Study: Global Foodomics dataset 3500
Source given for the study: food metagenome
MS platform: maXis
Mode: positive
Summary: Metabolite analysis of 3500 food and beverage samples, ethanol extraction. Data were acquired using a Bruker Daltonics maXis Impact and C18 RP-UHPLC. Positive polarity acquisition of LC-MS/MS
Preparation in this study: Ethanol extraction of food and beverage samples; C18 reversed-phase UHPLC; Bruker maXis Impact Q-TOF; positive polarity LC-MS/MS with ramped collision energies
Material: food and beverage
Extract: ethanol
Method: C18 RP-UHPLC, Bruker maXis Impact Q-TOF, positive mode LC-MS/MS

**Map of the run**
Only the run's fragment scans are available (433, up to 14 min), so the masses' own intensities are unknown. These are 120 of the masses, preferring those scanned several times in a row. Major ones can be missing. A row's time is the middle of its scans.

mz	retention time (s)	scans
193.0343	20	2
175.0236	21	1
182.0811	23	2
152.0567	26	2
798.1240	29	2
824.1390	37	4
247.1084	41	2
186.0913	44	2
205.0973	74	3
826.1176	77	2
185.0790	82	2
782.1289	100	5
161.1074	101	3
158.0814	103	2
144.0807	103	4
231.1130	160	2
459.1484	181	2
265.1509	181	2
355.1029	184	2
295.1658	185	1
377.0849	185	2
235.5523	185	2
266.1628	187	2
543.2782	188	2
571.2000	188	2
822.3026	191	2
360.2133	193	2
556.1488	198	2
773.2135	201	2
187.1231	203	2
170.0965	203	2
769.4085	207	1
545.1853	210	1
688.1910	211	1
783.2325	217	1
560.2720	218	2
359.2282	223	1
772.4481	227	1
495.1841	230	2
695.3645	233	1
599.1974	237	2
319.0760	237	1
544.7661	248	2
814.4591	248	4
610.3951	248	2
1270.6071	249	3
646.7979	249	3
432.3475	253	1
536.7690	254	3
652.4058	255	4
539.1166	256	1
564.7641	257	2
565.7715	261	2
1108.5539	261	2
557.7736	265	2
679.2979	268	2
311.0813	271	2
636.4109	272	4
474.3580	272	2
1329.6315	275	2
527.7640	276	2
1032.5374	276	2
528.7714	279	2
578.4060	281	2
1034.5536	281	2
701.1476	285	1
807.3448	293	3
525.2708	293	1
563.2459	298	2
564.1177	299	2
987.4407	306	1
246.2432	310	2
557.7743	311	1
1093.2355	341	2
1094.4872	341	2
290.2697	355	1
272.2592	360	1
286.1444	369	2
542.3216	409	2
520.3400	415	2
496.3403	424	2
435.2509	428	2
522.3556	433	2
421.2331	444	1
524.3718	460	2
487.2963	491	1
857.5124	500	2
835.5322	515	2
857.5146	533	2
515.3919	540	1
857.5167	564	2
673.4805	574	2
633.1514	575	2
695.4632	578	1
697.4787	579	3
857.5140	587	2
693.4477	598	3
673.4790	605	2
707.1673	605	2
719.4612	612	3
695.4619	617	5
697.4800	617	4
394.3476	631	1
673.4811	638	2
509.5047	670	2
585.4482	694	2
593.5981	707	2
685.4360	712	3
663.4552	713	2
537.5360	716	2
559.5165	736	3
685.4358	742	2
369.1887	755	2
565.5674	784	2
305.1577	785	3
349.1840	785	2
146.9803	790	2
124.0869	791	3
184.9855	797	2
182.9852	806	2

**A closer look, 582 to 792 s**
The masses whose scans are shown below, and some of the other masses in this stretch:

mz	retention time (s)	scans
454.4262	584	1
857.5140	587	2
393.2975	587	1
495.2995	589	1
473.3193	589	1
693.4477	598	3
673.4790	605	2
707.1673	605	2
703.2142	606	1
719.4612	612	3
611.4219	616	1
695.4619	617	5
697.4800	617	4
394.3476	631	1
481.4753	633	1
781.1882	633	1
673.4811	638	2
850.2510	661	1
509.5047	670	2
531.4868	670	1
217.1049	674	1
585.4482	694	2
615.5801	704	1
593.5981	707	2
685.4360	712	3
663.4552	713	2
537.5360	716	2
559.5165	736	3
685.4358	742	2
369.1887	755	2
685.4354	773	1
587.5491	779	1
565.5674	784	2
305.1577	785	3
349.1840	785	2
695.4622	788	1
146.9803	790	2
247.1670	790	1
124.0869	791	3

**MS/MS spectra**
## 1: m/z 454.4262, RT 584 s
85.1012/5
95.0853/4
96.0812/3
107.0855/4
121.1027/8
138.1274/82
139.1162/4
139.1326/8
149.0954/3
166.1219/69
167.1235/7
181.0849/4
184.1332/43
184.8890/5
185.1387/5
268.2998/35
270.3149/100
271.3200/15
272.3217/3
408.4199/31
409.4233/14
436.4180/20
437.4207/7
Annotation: [M+H]+ of C28H55NO3; a weak lead is 10-(octadecylamino)-10-oxodecanoic acid, CCCCCCCCCCCCCCCCCCNC(=O)CCCCCCCCC(=O)O or something close to it. Class: Fatty Acyls.
Annotated peaks:
  85.1012 C6H13+
  138.1274 C9H16N+
  166.1219 C10H16NO+
  184.1332 C10H18NO2+
  268.2998 C18H38N+
  270.3149 C18H40N+
  408.4199 C27H54NO+ (loss of CH2O2)

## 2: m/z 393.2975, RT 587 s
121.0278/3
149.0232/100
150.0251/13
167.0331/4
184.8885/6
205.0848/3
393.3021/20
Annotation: Likely formula C22H42O4 ([M+Na]+, ion C22H42NaO4+).

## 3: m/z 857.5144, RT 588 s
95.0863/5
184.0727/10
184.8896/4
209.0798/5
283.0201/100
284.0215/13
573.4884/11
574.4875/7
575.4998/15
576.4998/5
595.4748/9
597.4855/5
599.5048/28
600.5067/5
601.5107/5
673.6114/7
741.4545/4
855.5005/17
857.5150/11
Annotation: [M+Na]+ of PI 34:2, C43H79O13P.
Annotated peaks:
  95.0863 C7H11+
  573.4884 C37H65O4+
  575.4998 C35H68NaO4+
  599.5048 C39H67O4+
  857.5150 C43H79NaO13P+ precursor

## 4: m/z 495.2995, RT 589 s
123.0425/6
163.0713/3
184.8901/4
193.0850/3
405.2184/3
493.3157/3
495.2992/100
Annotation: The ion is C29H45NaO3P+. This ion alone may not settle the call.

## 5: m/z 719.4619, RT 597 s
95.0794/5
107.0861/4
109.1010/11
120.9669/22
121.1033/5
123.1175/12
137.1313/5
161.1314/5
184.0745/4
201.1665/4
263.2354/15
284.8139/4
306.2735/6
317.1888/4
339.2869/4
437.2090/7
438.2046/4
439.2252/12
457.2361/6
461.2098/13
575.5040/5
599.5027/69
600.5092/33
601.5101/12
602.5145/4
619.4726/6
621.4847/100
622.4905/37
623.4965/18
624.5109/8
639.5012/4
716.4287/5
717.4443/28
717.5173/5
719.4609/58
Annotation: Tentatively the lipid PA 36:4 (C39H69O8P, [M+Na]+).
Annotated peaks:
  107.0861 C8H11+
  109.1010 C8H13+
  123.1175 C9H15+
  263.2354 C16H32NaO+
  437.2090 C23H34O6P+
  439.2252 C23H36O6P+
  457.2361 C23H38O7P+
  575.5040 C37H67O4+
  599.5027 C37H68NaO4+
  621.4847 C39H66NaO4+ (loss of H3PO4)
  719.4609 C39H69NaO8P+ precursor

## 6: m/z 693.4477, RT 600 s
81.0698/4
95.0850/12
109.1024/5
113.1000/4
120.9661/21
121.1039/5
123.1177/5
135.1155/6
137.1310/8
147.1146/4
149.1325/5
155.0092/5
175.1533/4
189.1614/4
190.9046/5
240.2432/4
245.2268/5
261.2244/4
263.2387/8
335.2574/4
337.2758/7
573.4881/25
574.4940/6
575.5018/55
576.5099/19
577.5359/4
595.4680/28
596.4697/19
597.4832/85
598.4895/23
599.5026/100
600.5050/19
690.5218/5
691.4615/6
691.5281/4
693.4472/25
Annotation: The ion is C37H67NaO8P+. This ion alone may not settle the call. Much of the strong signal is not assigned to this ion.

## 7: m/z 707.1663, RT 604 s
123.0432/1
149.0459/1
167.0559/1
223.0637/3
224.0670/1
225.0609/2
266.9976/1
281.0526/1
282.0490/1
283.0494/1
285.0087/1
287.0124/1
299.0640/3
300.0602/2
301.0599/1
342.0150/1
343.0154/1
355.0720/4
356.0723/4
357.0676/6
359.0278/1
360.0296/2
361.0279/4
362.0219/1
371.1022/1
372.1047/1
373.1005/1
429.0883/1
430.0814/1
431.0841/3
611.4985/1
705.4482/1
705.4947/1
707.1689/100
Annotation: Low-mass fragments fit 149.0459 C6H5N4O+. Ranked ion formulas (unconfirmed): C22H36N4O20P+ 0.17. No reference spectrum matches.

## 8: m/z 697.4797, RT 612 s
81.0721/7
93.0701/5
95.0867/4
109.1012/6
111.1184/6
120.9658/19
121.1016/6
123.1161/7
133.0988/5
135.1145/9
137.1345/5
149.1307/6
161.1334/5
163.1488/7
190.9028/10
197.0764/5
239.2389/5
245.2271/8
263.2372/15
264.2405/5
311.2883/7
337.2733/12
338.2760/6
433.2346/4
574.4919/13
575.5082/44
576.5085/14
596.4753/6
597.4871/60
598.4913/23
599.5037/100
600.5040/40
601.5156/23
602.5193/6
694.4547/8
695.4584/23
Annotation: Likely formula C39H69O8P ([M+H]+, ion C39H70O8P+). Class: Glycerophospholipids. A better scan would help confirm this.
Annotated peaks:
  93.0701 C7H9+
  109.1012 C8H13+
  121.1016 C9H13+
  123.1161 C9H15+
  161.1334 C12H17+
  163.1488 C12H19+
  245.2271 C18H29+
  263.2372 C18H31O+
  337.2733 C21H37O3+
  433.2346 C21H38O7P+
  576.5085 C37H68O4+•
  597.4871 C39H65O4+
  599.5037 C39H67O4+ (loss of H3PO4)

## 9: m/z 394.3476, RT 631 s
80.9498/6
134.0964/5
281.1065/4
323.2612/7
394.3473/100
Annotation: [M+H]+ of C28H43N; a weak lead is DODPA, CC(C)(C)CC(C)(C)c1ccc(Nc2ccc(C(C)(C)CC(C)(C)C)cc2)cc1 or something close to it. Class: Benzene and substituted derivatives.
Structure candidates for C28H43N [M+H]+, most likely first:
  DODPA, CC(C)(C)CC(C)(C)c1ccc(Nc2ccc(C(C)(C)CC(C)(C)C)cc2)cc1, p=0.40
  other, p=0.60
Annotated peaks:
  134.0964 C9H12N+
  323.2612 C23H33N+•
  394.3473 C28H44N+ precursor

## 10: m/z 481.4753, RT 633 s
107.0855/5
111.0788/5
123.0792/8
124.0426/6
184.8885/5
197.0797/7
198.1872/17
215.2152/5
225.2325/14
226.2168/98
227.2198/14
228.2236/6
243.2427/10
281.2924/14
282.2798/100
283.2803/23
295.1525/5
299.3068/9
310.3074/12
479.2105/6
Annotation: Low-mass fragments fit 107.0855 C8H11+. Ranked ion formulas (unconfirmed): C30H61N2O2+ 0.17. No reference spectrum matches.

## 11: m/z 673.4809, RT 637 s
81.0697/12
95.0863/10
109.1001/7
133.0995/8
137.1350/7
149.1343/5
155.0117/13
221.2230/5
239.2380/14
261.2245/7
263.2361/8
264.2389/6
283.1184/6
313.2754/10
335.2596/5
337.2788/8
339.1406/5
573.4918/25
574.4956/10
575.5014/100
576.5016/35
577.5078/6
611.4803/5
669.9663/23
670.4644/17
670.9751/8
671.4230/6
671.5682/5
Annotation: Likely the lipid PA 34:2 (C37H69O8P, [M+H]+). This ion alone may not settle the call.
Annotated peaks:
  81.0697 C6H9+
  95.0863 C7H11+
  239.2380 C16H31O+
  263.2361 C18H31O+
  335.2596 C21H35O3+
  575.5014 C37H67O4+ (loss of H3PO4)
  611.4803 C36H68O5P+ (loss of CH2O3)

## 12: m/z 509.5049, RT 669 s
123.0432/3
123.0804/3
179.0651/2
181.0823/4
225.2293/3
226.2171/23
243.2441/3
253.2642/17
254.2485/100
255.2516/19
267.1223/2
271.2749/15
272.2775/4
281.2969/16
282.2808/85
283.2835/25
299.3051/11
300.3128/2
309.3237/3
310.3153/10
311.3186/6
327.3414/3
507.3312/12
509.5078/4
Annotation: Likely formula C32H64N2O2 ([M+H]+, ion C32H65N2O2+). A better scan would help confirm this.
Annotated peaks:
  226.2171 C14H28NO+
  253.2642 C16H33N2+
  254.2485 C16H32NO+
  271.2749 C16H35N2O+
  299.3051 C18H39N2O+
  509.5078 C32H65N2O2+ precursor

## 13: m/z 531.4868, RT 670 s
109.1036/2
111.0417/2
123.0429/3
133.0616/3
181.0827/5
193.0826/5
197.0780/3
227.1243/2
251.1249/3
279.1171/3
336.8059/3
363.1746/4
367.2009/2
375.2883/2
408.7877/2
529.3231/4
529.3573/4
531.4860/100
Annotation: Appears at about the same time as scan 12, and the two masses fit one molecule, C32H64N2O2, as [M+H]+ there and [M+Na]+ here. That would make the ion C32H64N2NaO2+.

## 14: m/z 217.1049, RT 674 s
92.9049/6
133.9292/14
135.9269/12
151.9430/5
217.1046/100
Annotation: Reads as inorganic or metal-containing ion. A better scan would help confirm this.

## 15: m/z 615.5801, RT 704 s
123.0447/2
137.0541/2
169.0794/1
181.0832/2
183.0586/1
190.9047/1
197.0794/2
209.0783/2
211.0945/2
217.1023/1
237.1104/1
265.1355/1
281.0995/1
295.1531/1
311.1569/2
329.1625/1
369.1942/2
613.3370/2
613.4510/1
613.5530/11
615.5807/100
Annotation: Best ion formula, uncertain: C38H76N2NaO2+. This ion alone may not settle the call.

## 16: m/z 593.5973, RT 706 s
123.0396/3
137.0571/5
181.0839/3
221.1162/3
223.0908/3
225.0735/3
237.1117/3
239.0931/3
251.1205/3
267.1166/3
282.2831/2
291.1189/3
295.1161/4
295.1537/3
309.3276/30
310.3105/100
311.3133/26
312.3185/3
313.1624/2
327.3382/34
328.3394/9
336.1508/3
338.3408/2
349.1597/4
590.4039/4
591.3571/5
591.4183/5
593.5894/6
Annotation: [M+H]+ of C38H76N2O2; a weak lead is CCCCCCCCCCCCCCCCCC(=O)NCCNC(=O)CCCCCCCCCCCCCCCCC or something close to it. A better scan would help confirm this.
Annotated peaks:
  309.3276 C20H41N2+
  310.3105 C20H40NO+
  327.3382 C20H43N2O+

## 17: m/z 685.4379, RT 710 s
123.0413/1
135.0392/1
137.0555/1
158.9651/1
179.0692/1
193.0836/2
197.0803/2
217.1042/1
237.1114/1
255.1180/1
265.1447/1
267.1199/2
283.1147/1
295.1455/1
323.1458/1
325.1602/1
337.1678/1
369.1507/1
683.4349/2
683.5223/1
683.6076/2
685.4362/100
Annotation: Best ion formula, uncertain: C42H63NaO4P+. This ion alone may not settle the call.

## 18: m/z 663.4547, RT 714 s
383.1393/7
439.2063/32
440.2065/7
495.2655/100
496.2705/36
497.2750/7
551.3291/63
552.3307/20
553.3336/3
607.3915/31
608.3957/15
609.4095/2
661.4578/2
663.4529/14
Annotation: [M+H]+, C42H63O4P, CC(C)(C)c1ccc(OP(=O)(Oc2ccc(C(C)(C)C)cc2C(C)(C)C)Oc2ccc(C(C)(C)C)cc2C(C)(C)C)c(C(C)(C)C)c1, Tris(2,4-di-tert-butylphenyl)phosphate [level 2]. (Organic phosphoric acids and derivatives).
Annotated peaks:
  383.1393 C22H24O4P+
  495.2655 C30H40O4P+
  551.3291 C34H48O4P+
  607.3915 C38H56O4P+ (loss of C4H8)
  663.4529 C42H64O4P+ precursor

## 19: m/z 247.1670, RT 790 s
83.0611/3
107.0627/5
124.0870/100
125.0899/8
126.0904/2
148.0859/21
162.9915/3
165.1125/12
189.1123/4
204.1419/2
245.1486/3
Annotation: The ion is C12H19N6+. This ion alone may not settle the call.
Annotated peaks:
  124.0870 C6H10N3+
  165.1125 C8H13N4+ (loss of C4H6N2)

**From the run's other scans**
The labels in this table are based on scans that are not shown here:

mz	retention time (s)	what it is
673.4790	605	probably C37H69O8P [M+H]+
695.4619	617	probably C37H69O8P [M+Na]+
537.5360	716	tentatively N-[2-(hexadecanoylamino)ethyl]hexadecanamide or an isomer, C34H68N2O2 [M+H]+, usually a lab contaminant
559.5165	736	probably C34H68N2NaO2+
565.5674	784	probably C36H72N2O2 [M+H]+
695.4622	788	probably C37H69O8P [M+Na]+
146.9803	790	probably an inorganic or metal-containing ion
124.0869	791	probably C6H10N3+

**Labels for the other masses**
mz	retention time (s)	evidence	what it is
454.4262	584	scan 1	tentatively 10-(octadecylamino)-10-oxodecanoic acid or an isomer, C28H55NO3 [M+H]+, usually a lab contaminant
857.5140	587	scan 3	PI 34:2, C43H79O13P [M+Na]+
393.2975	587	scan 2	probably C22H42O4 [M+Na]+
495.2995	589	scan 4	probably C29H45NaO3P+
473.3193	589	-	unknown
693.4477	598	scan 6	probably C37H67NaO8P+ (the spectrum may be mixed)
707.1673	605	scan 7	unknown
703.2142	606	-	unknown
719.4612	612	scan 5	tentatively PA 36:4, C39H69O8P [M+Na]+
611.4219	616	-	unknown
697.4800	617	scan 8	probably C39H69O8P [M+H]+
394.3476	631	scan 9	tentatively DODPA or an isomer, C28H43N [M+H]+, usually a lab contaminant
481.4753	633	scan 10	unknown
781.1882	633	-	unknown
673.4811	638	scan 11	likely PA 34:2, C37H69O8P [M+H]+
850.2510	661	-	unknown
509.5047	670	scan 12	probably C32H64N2O2 [M+H]+
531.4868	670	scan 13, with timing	probably [M+Na]+ of the molecule that gives 509.5047 (C32H64N2O2)
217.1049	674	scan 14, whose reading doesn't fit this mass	unknown
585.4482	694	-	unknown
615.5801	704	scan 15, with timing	probably [M+Na]+ of the molecule that gives 593.5981 (C38H76N2O2), usually a lab contaminant
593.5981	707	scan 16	tentatively CCCCCCCCCCCCCCCCCC(=O)NCCNC(=O)CCCCCCCCCCCCCCCCC or an isomer, C38H76N2O2 [M+H]+, usually a lab contaminant
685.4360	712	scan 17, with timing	probably [M+Na]+ of the molecule that gives 663.4552 (putatively Tris(2,4-di-tert-butylphenyl)phosphate), usually a lab contaminant
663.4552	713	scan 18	putatively Tris(2,4-di-tert-butylphenyl)phosphate, C42H63O4P [M+H]+, usually a lab contaminant
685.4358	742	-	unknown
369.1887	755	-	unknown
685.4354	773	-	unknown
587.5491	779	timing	probably [M+Na]+ of the molecule that gives 565.5674 (C36H72N2O2)
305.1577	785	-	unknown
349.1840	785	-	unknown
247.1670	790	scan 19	probably C12H19N6+

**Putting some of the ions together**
- At 670 s, 2 masses probably come from one molecule, C32H64N2O2: 509.5047 [M+H]+ and 531.4868 [M+Na]+.
- At 707 s, 2 masses probably come from one molecule, tentatively CCCCCCCCCCCCCCCCCC(=O)NCCNC(=O)CCCCCCCCCCCCCCCCC or an isomer (C38H76N2O2), usually a lab contaminant: 593.5981 [M+H]+ and 615.5801 [M+Na]+.
- At 713 s, 2 masses probably come from one molecule, putatively Tris(2,4-di-tert-butylphenyl)phosphate (C42H63O4P), usually a lab contaminant: 663.4552 [M+H]+ and 685.4360 [M+Na]+.
- At 784 s, 2 masses probably come from one molecule, C36H72N2O2: 565.5674 [M+H]+ and 587.5491 [M+Na]+.